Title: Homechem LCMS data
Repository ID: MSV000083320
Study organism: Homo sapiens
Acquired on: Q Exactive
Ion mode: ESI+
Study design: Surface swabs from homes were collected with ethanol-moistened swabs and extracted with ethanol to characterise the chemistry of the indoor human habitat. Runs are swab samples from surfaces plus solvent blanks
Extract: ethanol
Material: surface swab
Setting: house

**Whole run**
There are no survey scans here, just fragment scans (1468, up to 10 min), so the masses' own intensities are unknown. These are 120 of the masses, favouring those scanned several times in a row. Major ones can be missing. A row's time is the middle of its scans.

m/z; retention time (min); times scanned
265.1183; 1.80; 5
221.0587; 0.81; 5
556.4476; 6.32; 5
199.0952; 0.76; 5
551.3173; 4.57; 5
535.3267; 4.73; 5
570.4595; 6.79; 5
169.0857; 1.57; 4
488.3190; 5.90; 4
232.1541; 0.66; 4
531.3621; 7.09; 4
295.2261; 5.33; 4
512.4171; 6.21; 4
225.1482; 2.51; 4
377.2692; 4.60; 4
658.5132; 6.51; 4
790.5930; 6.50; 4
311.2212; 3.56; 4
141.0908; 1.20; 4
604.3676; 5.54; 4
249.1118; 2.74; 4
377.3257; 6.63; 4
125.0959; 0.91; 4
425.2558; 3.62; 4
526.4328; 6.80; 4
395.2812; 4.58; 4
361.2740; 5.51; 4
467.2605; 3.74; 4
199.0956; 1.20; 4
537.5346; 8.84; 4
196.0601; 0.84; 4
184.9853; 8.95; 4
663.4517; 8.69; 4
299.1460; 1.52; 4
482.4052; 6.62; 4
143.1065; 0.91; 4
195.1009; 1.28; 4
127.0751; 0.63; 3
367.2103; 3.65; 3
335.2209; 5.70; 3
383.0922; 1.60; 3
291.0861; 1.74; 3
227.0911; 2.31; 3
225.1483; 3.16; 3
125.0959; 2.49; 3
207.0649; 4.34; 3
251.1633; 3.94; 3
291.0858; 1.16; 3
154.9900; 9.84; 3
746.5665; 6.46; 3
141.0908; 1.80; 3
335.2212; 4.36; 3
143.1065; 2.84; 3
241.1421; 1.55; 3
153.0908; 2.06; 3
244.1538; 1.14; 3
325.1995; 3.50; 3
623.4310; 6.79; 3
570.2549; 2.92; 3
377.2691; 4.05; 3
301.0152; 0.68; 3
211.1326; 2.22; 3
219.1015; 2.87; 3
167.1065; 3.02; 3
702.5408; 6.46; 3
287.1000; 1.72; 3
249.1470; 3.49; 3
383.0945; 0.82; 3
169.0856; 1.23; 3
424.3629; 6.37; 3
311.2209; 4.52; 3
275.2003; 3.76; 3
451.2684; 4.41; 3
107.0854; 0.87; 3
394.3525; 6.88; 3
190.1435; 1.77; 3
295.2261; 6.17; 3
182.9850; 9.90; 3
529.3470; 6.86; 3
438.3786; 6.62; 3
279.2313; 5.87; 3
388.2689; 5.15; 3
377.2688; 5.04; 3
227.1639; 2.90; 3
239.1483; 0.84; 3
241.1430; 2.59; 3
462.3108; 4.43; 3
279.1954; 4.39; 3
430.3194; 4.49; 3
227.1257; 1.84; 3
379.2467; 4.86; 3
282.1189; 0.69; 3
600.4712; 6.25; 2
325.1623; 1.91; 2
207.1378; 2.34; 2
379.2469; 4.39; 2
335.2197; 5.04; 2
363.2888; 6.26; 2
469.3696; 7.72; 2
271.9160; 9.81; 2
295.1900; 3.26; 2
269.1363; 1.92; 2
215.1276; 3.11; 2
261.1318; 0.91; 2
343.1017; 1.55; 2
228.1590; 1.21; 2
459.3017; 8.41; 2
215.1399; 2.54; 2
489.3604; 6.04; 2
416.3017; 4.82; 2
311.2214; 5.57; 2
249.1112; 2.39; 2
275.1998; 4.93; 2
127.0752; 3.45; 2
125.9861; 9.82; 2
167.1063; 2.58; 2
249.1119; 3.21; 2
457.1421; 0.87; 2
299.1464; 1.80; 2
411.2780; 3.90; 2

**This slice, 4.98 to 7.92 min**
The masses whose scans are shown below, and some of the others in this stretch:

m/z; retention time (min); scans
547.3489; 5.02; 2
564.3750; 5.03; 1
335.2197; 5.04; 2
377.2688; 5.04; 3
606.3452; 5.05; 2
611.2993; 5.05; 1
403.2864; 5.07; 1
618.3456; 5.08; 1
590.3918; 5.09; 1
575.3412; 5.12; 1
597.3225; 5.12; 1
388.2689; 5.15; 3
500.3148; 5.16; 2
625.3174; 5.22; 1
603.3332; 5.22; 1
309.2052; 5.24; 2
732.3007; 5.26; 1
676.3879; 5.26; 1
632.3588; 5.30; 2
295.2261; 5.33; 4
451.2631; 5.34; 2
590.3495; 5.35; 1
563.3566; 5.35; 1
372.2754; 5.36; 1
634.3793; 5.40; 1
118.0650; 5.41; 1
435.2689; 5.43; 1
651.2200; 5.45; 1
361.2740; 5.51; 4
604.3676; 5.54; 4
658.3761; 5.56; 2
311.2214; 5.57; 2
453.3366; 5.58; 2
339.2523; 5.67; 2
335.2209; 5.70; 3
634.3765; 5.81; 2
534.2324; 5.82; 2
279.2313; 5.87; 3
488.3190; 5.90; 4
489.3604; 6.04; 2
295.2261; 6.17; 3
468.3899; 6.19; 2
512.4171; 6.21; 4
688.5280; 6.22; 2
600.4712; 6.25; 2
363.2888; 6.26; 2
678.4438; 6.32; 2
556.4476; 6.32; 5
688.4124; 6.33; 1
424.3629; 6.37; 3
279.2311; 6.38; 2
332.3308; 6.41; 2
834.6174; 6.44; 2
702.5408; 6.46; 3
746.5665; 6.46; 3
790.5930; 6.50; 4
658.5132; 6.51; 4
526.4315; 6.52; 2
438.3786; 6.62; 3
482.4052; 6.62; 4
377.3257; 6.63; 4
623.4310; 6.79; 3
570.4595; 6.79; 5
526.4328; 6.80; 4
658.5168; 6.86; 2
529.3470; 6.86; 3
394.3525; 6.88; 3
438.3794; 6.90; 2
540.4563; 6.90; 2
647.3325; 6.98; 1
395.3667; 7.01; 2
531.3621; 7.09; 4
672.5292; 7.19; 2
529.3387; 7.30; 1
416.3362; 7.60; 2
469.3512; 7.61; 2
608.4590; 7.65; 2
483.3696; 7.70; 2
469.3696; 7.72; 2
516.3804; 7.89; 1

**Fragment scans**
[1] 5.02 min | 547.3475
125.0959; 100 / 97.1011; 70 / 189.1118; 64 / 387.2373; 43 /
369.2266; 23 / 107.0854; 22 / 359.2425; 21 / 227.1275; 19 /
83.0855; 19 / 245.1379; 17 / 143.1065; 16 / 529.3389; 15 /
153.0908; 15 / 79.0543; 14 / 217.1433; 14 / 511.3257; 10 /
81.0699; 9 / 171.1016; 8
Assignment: Likely formula C28H50O10 ([M+H]+, ion C28H51O10+).
Fragment ions:
m/z 529.3389 C28H49O9+ (loss of H2O)
m/z 511.3257 C28H47O8+ (loss of 2 H2O)
m/z 387.2373 C20H35O7+
m/z 369.2266 C20H33O6+
m/z 359.2425 C19H35O6+
m/z 245.1379 C12H21O5+
m/z 227.1275 C12H19O4+
m/z 217.1433 C11H21O4+
m/z 189.1118 C9H17O4+
m/z 171.1016 C9H15O3+
m/z 153.0908 C9H13O2+
m/z 143.1065 C8H15O2+
m/z 107.0854 C8H11+
m/z 97.1011 C7H13+
m/z 83.0855 C6H11+
m/z 81.0699 C6H9+
m/z 79.0543 C6H7+

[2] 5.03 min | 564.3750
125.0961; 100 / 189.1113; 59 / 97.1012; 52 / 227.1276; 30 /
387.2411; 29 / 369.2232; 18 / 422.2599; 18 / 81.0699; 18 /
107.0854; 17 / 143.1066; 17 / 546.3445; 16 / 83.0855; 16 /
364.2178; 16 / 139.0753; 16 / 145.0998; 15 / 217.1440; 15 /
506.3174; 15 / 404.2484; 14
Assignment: Comes out with scan 1, and together they fit one molecule, C28H50O10, as [M+H]+ there and [M+NH4]+ here. The ion is then C28H54NO10+.
Fragment ions:
m/z 227.1276 C12H19O4+
m/z 217.1440 C11H21O4+
m/z 189.1113 C9H17O4+
m/z 143.1066 C8H15O2+
m/z 139.0753 C8H11O2+
m/z 107.0854 C8H11+
m/z 97.1012 C7H13+
m/z 83.0855 C6H11+
m/z 81.0699 C6H9+

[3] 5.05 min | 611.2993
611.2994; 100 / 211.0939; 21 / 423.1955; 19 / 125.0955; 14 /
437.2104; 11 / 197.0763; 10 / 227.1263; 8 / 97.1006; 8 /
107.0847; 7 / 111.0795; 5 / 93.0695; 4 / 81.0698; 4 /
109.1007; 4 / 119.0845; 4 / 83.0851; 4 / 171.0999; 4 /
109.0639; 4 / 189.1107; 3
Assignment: Tentative composition C29H48NaO12+.
Fragment ions:
m/z 611.2994 precursor
m/z 227.1263 C10H20NaO4+
m/z 211.0939 C9H16NaO4+
m/z 171.0999 C7H16NaO3+
m/z 119.0845 C9H11+
m/z 111.0795 C7H11O+
m/z 109.1007 C8H13+
m/z 109.0639 C7H9O+
m/z 107.0847 C8H11+
m/z 97.1006 C7H13+
m/z 93.0695 C7H9+
m/z 83.0851 C6H11+
m/z 81.0698 C6H9+

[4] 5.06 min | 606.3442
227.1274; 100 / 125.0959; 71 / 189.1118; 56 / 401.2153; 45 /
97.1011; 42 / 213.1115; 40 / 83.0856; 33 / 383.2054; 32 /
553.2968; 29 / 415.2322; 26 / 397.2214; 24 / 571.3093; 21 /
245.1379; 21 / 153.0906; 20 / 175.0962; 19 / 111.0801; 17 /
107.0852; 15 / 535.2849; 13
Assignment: Tentative composition C29H52NO12+.
Fragment ions:
m/z 571.3093 C29H47O11+ (loss of H2O + NH3)
m/z 415.2322 C21H35O8+
m/z 401.2153 C20H33O8+
m/z 397.2214 C21H33O7+
m/z 383.2054 C20H31O7+
m/z 245.1379 C12H21O5+
m/z 227.1274 C12H19O4+
m/z 213.1115 C11H17O4+
m/z 189.1118 C9H17O4+
m/z 175.0962 C8H15O4+
m/z 153.0906 C9H13O2+
m/z 111.0801 C7H11O+
m/z 107.0852 C8H11+
m/z 97.1011 C7H13+
m/z 83.0856 C6H11+

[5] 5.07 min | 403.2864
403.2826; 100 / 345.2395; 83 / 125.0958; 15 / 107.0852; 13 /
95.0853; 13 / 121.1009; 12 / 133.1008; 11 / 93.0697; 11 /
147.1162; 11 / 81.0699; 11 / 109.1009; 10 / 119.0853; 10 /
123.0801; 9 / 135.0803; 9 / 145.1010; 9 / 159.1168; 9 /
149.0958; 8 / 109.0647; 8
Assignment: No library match. No formula scored well. Fragments with one fitting formula: 159.1168 C12H15+, 147.1162 C11H15+, 145.1010 C11H13+, 133.1008 C10H13+, 119.0853 C9H11+, 109.1009 C8H13+, 109.0647 C7H9O+, 107.0852 C8H11+, 95.0853 C7H11+, 93.0697 C7H9+, 81.0699 C6H9+.

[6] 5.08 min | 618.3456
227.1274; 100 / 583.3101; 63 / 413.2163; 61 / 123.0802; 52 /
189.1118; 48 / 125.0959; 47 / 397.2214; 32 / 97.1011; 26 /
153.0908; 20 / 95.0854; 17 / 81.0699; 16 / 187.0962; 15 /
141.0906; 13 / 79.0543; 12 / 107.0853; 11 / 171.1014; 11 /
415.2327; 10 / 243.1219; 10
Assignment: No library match. Ranked ion formulas (unconfirmed): C30H52NO12+, score 0.17. Losses from the precursor: H2O + NH3 to 583.3101. Fragments with one fitting formula: 171.1014 C9H15O3+, 107.0853 C8H11+, 97.1011 C7H13+, 95.0854 C7H11+, 81.0699 C6H9+, 79.0543 C6H7+.

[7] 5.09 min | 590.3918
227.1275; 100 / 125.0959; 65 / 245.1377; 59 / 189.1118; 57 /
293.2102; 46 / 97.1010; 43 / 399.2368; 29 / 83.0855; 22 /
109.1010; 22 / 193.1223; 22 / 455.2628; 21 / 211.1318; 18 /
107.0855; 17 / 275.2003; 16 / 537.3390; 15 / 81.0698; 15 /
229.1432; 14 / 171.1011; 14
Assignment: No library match. Ranked ion formulas (unconfirmed): C30H56NO10+, score 0.20. Fragments with one fitting formula: 109.1010 C8H13+, 107.0855 C8H11+, 97.1010 C7H13+, 83.0855 C6H11+, 81.0698 C6H9+.

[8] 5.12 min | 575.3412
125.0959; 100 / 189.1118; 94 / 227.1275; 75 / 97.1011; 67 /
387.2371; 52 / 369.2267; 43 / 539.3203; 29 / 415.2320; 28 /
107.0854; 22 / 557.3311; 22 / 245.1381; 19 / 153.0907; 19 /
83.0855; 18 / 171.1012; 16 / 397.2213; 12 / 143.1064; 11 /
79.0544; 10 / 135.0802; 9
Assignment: Tentative composition C29H51O11+.
Fragment ions:
m/z 557.3311 C29H49O10+ (loss of H2O)
m/z 539.3203 C29H47O9+ (loss of 2 H2O)
m/z 415.2320 C21H35O8+
m/z 397.2213 C21H33O7+
m/z 387.2371 C20H35O7+
m/z 369.2267 C20H33O6+
m/z 245.1381 C12H21O5+
m/z 227.1275 C12H19O4+
m/z 189.1118 C9H17O4+
m/z 171.1012 C9H15O3+
m/z 153.0907 C9H13O2+
m/z 143.1064 C8H15O2+
m/z 107.0854 C8H11+
m/z 97.1011 C7H13+
m/z 83.0855 C6H11+
m/z 79.0544 C6H7+

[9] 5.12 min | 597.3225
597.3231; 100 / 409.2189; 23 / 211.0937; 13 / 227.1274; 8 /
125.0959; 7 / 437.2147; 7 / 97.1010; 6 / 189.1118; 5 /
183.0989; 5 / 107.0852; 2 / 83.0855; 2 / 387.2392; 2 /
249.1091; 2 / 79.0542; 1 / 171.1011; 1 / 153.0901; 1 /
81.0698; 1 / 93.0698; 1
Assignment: Tentative composition C29H50NaO11+.
Fragment ions:
m/z 597.3231 precursor
m/z 437.2147 C21H34NaO8+
m/z 409.2189 C20H34NaO7+
m/z 387.2392 C20H35O7+
m/z 249.1091 C12H18NaO4+
m/z 227.1274 C12H19O4+
m/z 211.0937 C9H16NaO4+
m/z 189.1118 C9H17O4+
m/z 183.0989 C8H16NaO3+
m/z 171.1011 C9H15O3+
m/z 107.0852 C8H11+
m/z 97.1010 C7H13+
m/z 83.0855 C6H11+
m/z 79.0542 C6H7+

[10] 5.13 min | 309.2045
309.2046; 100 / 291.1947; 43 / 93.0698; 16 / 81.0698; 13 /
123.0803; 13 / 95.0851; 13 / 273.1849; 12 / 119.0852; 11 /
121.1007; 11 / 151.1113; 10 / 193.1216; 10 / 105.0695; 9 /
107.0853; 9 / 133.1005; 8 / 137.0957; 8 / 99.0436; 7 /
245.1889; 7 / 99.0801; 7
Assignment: Tentatively the lipid FA 18:4;O2 (C18H28O4, [M+H]+).
Fragment ions:
m/z 309.2046 precursor
m/z 291.1947 C18H27O3+ (loss of H2O)
m/z 273.1849 C18H25O2+ (loss of 2 H2O)
m/z 245.1889 C17H25O+ (loss of CH2O2 + H2O)
m/z 193.1216 C12H17O2+
m/z 151.1113 C10H15O+
m/z 137.0957 C9H13O+
m/z 133.1005 C10H13+
m/z 123.0803 C8H11O+
m/z 119.0852 C9H11+
m/z 107.0853 C8H11+
m/z 105.0695 C8H9+
m/z 99.0801 C6H11O+
m/z 99.0436 C5H7O2+
m/z 95.0851 C7H11+
m/z 93.0698 C7H9+
m/z 81.0698 C6H9+

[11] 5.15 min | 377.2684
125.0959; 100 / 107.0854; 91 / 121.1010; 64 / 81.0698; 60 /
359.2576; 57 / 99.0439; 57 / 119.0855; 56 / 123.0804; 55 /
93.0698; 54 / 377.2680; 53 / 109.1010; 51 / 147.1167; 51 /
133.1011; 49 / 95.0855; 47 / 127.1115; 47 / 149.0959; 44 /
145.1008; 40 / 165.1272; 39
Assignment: Tentative composition C23H37O4+. A better scan would help confirm this.
Fragment ions:
m/z 377.2680 precursor
m/z 359.2576 C23H35O3+ (loss of H2O)
m/z 165.1272 C11H17O+
m/z 149.0959 C10H13O+
m/z 147.1167 C11H15+
m/z 145.1008 C11H13+
m/z 133.1011 C10H13+
m/z 127.1115 C8H15O+
m/z 123.0804 C8H11O+
m/z 119.0855 C9H11+
m/z 109.1010 C8H13+
m/z 107.0854 C8H11+
m/z 99.0439 C5H7O2+
m/z 95.0855 C7H11+
m/z 93.0698 C7H9+
m/z 81.0698 C6H9+

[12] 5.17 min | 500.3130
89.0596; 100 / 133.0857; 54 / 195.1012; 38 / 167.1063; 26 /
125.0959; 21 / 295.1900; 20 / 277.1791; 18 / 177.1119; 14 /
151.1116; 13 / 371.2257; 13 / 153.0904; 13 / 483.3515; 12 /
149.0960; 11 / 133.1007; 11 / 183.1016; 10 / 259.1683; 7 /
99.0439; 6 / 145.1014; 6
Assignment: Tentative composition C26H47NO6P+. This ion alone may not settle the call.
Fragment ions:
m/z 277.1791 C17H25O3+
m/z 259.1683 C17H23O2+
m/z 195.1012 C11H15O3+
m/z 183.1016 C10H15O3+
m/z 167.1063 C10H15O2+
m/z 153.0904 C9H13O2+
m/z 151.1116 C10H15O+
m/z 149.0960 C10H13O+
m/z 145.1014 C11H13+
m/z 133.1007 C10H13+
m/z 99.0439 C5H7O2+

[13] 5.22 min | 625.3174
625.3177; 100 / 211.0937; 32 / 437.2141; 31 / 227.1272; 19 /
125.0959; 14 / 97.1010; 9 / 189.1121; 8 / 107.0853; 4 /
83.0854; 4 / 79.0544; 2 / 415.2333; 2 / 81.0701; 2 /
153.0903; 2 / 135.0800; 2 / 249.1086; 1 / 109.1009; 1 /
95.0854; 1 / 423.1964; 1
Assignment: Tentative composition C30H50NaO12+.
Fragment ions:
m/z 625.3177 precursor
m/z 437.2141 C21H34NaO8+
m/z 415.2333 C21H35O8+
m/z 249.1086 C12H18NaO4+
m/z 227.1272 C12H19O4+
m/z 211.0937 C9H16NaO4+
m/z 189.1121 C9H17O4+
m/z 153.0903 C9H13O2+
m/z 109.1009 C8H13+
m/z 107.0853 C8H11+
m/z 97.1010 C7H13+
m/z 83.0854 C6H11+
m/z 81.0701 C6H9+
m/z 79.0544 C6H7+

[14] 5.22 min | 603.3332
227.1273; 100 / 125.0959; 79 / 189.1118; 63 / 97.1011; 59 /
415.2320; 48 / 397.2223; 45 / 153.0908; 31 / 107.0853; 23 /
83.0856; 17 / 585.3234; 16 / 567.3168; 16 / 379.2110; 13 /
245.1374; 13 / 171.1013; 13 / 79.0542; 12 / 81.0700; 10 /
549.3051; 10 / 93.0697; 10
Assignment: Tentative composition C30H51O12+.
Fragment ions:
m/z 585.3234 C30H49O11+ (loss of H2O)
m/z 567.3168 C30H47O10+ (loss of 2 H2O)
m/z 549.3051 C30H45O9+ (loss of 3 H2O)
m/z 415.2320 C21H35O8+
m/z 397.2223 C21H33O7+
m/z 379.2110 C21H31O6+
m/z 245.1374 C12H21O5+
m/z 227.1273 C12H19O4+
m/z 189.1118 C9H17O4+
m/z 171.1013 C9H15O3+
m/z 153.0908 C9H13O2+
m/z 107.0853 C8H11+
m/z 97.1011 C7H13+
m/z 93.0697 C7H9+
m/z 83.0856 C6H11+
m/z 81.0700 C6H9+
m/z 79.0542 C6H7+

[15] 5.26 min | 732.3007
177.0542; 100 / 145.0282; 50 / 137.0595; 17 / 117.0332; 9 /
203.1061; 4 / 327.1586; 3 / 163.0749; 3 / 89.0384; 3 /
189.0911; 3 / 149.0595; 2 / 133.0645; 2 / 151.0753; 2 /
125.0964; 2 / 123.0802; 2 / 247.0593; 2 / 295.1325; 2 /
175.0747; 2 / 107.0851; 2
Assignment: Tentatively COc1cc(C=CC(=O)OCC(Cc2ccc(O)c(OC)c2)C(COC(=O)C=Cc2ccc(O)c(OC)c2)Cc2ccc(O)c(OC)c2)ccc1O (C40H42O12, [M+NH4]+).
Chance of each structure for C40H42O12 [M+NH4]+:
0.65 COc1cc(C=CC(=O)OCC(Cc2ccc(O)c(OC)c2)C(COC(=O)C=Cc2ccc(O)c(OC)c2)Cc2ccc(O)c(OC)c2)ccc1O
0.07 COc1ccc(C=CC(=O)OCC(Cc2ccc(O)c(OC)c2)C(COC(=O)C=Cc2ccc(O)c(OC)c2)Cc2ccc(O)c(OC)c2)cc1O
0.28 not listed
Fragment ions:
m/z 177.0542 C10H9O3+
m/z 145.0282 C9H5O2+
m/z 137.0595 C8H9O2+
m/z 117.0332 C8H5O+

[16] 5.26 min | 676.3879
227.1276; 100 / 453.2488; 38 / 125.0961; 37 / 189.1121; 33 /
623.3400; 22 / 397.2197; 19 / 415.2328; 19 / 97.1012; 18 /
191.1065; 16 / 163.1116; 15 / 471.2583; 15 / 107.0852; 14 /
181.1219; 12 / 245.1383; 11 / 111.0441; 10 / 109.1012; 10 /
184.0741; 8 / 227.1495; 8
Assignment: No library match. Ranked ion formulas (unconfirmed): C33H58NO13+, score 0.25. Fragments with one fitting formula: 163.1116 C11H15O+, 111.0441 C6H7O2+, 109.1012 C8H13+, 107.0852 C8H11+, 97.1012 C7H13+.

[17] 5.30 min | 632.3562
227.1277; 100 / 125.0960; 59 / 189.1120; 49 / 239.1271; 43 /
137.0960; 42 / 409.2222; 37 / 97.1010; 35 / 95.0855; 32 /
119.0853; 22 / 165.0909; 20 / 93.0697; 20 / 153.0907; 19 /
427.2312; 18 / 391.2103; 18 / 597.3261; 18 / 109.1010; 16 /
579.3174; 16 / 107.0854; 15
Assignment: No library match. Ranked ion formulas (unconfirmed): C38H50NO7+, score 0.30. Fragments with one fitting formula: 137.0960 C9H13O+, 119.0853 C9H11+, 109.1010 C8H13+, 107.0854 C8H11+, 97.1010 C7H13+, 95.0855 C7H11+, 93.0697 C7H9+.

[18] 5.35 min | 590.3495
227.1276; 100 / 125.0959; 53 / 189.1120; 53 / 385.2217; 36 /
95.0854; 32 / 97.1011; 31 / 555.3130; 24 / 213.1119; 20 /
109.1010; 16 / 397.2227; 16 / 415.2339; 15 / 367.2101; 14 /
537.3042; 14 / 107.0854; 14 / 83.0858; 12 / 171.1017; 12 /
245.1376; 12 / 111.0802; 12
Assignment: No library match. No formula scored well. Losses from the precursor: H2O + NH3 to 555.3130. Fragments with one fitting formula: 171.1017 C9H15O3+, 109.1010 C8H13+, 107.0854 C8H11+, 97.1011 C7H13+, 95.0854 C7H11+, 83.0858 C6H11+.

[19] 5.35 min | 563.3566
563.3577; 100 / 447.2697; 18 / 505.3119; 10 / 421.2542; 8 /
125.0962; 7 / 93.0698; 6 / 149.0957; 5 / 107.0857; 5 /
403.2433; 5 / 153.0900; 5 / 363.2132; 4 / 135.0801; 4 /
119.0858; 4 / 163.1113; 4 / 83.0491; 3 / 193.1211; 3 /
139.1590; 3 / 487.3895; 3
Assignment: Tentative composition C32H51O8+. A better scan would help confirm this.

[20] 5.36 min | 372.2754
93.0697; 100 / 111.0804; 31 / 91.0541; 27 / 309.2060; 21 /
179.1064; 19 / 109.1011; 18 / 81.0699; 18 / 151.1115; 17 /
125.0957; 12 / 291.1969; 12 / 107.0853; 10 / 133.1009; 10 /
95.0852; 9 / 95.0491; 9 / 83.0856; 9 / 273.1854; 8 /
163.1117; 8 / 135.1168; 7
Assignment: Tentative composition C20H38NO5+. A better scan would help confirm this.
Fragment ions:
m/z 309.2060 C18H29O4+
m/z 273.1854 C18H25O2+
m/z 179.1064 C11H15O2+
m/z 163.1117 C11H15O+
m/z 151.1115 C10H15O+
m/z 135.1168 C10H15+
m/z 133.1009 C10H13+
m/z 111.0804 C7H11O+
m/z 109.1011 C8H13+
m/z 107.0853 C8H11+
m/z 95.0852 C7H11+
m/z 95.0491 C6H7O+
m/z 93.0697 C7H9+
m/z 91.0541 C7H7+
m/z 83.0856 C6H11+
m/z 81.0699 C6H9+

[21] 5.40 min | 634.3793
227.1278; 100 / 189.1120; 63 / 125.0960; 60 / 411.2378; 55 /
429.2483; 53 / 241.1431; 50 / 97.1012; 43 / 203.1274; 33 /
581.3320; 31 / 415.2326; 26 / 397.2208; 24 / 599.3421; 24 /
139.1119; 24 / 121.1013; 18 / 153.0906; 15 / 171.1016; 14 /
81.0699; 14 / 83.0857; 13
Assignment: Tentative composition C31H56NO12+.
Fragment ions:
m/z 599.3421 C31H51O11+ (loss of H2O + NH3)
m/z 581.3320 C31H49O10+ (loss of 2 H2O + NH3)
m/z 429.2483 C22H37O8+
m/z 415.2326 C21H35O8+
m/z 411.2378 C22H35O7+
m/z 397.2208 C21H33O7+
m/z 241.1431 C13H21O4+
m/z 227.1278 C12H19O4+
m/z 203.1274 C10H19O4+
m/z 189.1120 C9H17O4+
m/z 171.1016 C9H15O3+
m/z 153.0906 C9H13O2+
m/z 139.1119 C9H15O+
m/z 97.1012 C7H13+
m/z 83.0857 C6H11+
m/z 81.0699 C6H9+

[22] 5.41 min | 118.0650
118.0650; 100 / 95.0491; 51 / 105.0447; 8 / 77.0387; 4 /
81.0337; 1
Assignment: Tentative composition C8H8N+.

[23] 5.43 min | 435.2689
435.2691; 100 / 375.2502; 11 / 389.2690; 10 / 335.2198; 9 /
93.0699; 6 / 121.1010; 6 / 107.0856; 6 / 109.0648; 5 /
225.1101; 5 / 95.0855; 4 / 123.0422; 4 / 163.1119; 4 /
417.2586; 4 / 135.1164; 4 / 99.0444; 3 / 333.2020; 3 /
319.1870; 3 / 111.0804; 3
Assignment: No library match. No formula scored well. Losses from the precursor: H2O to 417.2586. Fragments with one fitting formula: 163.1119 C11H15O+, 135.1164 C10H15+, 111.0804 C7H11O+, 109.0648 C7H9O+, 107.0856 C8H11+, 99.0444 C5H7O2+, 95.0855 C7H11+, 93.0699 C7H9+.

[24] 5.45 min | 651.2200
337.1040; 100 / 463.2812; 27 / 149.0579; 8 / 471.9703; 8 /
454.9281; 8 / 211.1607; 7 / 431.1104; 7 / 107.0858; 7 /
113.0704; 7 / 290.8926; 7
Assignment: Tentative composition C36H36NaO10+.
Fragment ions:
m/z 337.1040 C18H18NaO5+
m/z 149.0579 C7H10NaO2+
m/z 107.0858 C8H11+

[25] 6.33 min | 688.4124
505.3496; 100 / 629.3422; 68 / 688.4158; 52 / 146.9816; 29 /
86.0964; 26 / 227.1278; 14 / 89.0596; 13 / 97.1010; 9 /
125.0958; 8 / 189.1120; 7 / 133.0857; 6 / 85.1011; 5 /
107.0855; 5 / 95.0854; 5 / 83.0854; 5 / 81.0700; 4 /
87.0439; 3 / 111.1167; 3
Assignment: Probably PC 25:1;O2, C33H64NO10P, as [M+Na]+.
Fragment ions:
m/z 688.4158 precursor
m/z 629.3422 C30H55NaO10P+ (loss of C3H9N)
m/z 227.1278 C12H19O4+
m/z 189.1120 C9H17O4+
m/z 146.9816 C2H5NaO4P+
m/z 133.0857 C6H13O3+
m/z 107.0855 C8H11+
m/z 97.1010 C7H13+
m/z 95.0854 C7H11+
m/z 89.0596 C4H9O2+
m/z 86.0964 C5H12N+
m/z 85.1011 C6H13+
m/z 83.0854 C6H11+

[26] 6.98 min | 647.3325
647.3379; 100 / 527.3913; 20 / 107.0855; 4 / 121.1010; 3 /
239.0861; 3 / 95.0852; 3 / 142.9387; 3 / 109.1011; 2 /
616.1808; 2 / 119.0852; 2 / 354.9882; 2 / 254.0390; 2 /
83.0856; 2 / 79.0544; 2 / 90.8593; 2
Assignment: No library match. No formula scored well. Fragments with one fitting formula: 119.0852 C9H11+, 109.1011 C8H13+, 107.0855 C8H11+, 95.0852 C7H11+, 83.0856 C6H11+, 79.0544 C6H7+.

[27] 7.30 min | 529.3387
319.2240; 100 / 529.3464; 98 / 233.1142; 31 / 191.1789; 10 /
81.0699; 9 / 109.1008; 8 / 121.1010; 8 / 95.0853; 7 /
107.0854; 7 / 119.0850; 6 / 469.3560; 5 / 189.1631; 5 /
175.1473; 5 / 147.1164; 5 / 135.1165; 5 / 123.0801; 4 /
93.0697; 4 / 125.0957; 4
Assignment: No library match. No formula scored well. Fragments with one fitting formula: 119.0850 C9H11+, 109.1008 C8H13+, 107.0854 C8H11+, 95.0853 C7H11+, 81.0699 C6H9+.

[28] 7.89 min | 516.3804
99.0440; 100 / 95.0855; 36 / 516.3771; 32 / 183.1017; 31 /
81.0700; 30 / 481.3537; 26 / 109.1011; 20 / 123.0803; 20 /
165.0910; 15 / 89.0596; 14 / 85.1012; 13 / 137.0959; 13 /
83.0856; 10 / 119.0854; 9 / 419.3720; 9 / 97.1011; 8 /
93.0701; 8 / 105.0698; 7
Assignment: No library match. Ranked ion formulas (unconfirmed): C28H55NO5P+, score 0.30. Fragments with one fitting formula: 137.0959 C9H13O+, 123.0803 C8H11O+, 119.0854 C9H11+, 109.1011 C8H13+, 105.0698 C8H9+, 99.0440 C5H7O2+, 97.1011 C7H13+, 95.0855 C7H11+, 93.0701 C7H9+, 89.0596 C4H9O2+, 85.1012 C6H13+, 83.0856 C6H11+, 81.0700 C6H9+.

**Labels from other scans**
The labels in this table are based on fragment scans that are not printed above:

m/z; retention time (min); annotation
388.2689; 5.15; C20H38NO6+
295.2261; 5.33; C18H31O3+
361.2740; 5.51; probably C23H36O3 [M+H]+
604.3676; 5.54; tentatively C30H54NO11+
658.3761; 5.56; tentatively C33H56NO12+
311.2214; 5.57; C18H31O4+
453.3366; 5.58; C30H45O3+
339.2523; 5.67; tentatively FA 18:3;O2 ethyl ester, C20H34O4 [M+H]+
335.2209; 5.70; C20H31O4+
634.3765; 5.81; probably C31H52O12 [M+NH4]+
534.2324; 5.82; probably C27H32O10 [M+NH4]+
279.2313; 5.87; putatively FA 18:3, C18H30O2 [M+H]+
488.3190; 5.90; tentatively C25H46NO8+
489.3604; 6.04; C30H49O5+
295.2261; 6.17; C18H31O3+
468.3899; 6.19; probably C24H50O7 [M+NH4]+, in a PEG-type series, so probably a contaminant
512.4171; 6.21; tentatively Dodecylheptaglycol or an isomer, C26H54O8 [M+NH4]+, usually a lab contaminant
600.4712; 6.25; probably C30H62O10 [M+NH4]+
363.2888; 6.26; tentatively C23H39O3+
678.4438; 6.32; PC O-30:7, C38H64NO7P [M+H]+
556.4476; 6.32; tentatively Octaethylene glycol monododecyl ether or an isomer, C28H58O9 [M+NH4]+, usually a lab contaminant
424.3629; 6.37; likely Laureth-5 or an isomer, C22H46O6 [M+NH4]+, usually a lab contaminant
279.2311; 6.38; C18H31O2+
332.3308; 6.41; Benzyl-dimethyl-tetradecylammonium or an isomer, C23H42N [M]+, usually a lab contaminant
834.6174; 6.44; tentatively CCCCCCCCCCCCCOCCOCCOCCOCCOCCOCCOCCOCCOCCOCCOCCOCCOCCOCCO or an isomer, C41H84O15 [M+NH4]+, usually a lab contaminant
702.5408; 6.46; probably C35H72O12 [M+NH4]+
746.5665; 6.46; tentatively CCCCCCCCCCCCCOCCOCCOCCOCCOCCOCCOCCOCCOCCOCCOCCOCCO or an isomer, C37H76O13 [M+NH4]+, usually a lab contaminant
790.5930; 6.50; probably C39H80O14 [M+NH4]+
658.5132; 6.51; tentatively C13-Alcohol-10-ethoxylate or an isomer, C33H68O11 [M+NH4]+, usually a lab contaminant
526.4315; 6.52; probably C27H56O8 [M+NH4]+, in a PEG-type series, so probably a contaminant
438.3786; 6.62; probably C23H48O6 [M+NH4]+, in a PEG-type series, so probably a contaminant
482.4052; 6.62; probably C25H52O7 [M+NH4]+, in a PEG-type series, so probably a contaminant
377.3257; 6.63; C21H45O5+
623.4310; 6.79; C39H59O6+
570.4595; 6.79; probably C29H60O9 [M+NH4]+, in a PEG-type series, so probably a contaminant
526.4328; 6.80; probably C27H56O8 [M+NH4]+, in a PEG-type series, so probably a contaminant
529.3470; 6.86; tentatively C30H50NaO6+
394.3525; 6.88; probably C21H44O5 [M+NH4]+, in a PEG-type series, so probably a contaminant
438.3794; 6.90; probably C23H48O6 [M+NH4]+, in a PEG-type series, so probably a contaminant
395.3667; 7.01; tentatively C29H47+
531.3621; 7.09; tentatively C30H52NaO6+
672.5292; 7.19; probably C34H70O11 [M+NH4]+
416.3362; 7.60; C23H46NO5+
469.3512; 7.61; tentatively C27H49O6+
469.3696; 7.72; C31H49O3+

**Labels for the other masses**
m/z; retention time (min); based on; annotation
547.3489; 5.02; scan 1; probably C28H50O10 [M+H]+
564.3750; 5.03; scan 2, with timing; probably [M+NH4]+ of the molecule that gives 547.3489 (C28H50O10)
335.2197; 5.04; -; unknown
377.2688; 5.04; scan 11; tentatively C23H37O4+
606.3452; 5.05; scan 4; tentatively C29H52NO12+
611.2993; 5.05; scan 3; tentatively C29H48NaO12+
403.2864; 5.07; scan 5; unknown
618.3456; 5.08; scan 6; unknown
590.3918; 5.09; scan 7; unknown
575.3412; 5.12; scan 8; tentatively C29H51O11+
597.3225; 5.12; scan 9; tentatively C29H50NaO11+
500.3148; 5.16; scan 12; tentatively C26H47NO6P+
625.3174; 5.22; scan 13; tentatively C30H50NaO12+
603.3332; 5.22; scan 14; tentatively C30H51O12+
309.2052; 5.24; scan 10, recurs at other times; tentatively FA 18:4;O2, C18H28O4 [M+H]+ (perhaps background, or a peak's tail)
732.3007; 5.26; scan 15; tentatively COc1cc(C=CC(=O)OCC(Cc2ccc(O)c(OC)c2)C(COC(=O)C=Cc2ccc(O)c(OC)c2)Cc2ccc(O)c(OC)c2)ccc1O, C40H42O12 [M+NH4]+
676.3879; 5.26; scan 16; unknown
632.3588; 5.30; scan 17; unknown
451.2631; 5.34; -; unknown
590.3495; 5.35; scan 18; unknown
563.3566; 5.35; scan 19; tentatively C32H51O8+
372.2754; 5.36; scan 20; tentatively C20H38NO5+
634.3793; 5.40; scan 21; tentatively C31H56NO12+
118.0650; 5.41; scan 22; tentatively C8H8N+
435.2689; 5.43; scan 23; unknown
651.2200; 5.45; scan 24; tentatively C36H36NaO10+
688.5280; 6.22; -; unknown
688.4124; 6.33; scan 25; likely PC 25:1;O2, C33H64NO10P [M+Na]+
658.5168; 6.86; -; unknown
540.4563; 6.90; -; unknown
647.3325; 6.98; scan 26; unknown
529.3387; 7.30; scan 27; unknown
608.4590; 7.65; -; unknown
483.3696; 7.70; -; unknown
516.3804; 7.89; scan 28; unknown

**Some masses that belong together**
- At 5.02 min, 2 masses probably come from one molecule, C28H50O10: 547.3489 [M+H]+ and 564.3750 [M+NH4]+.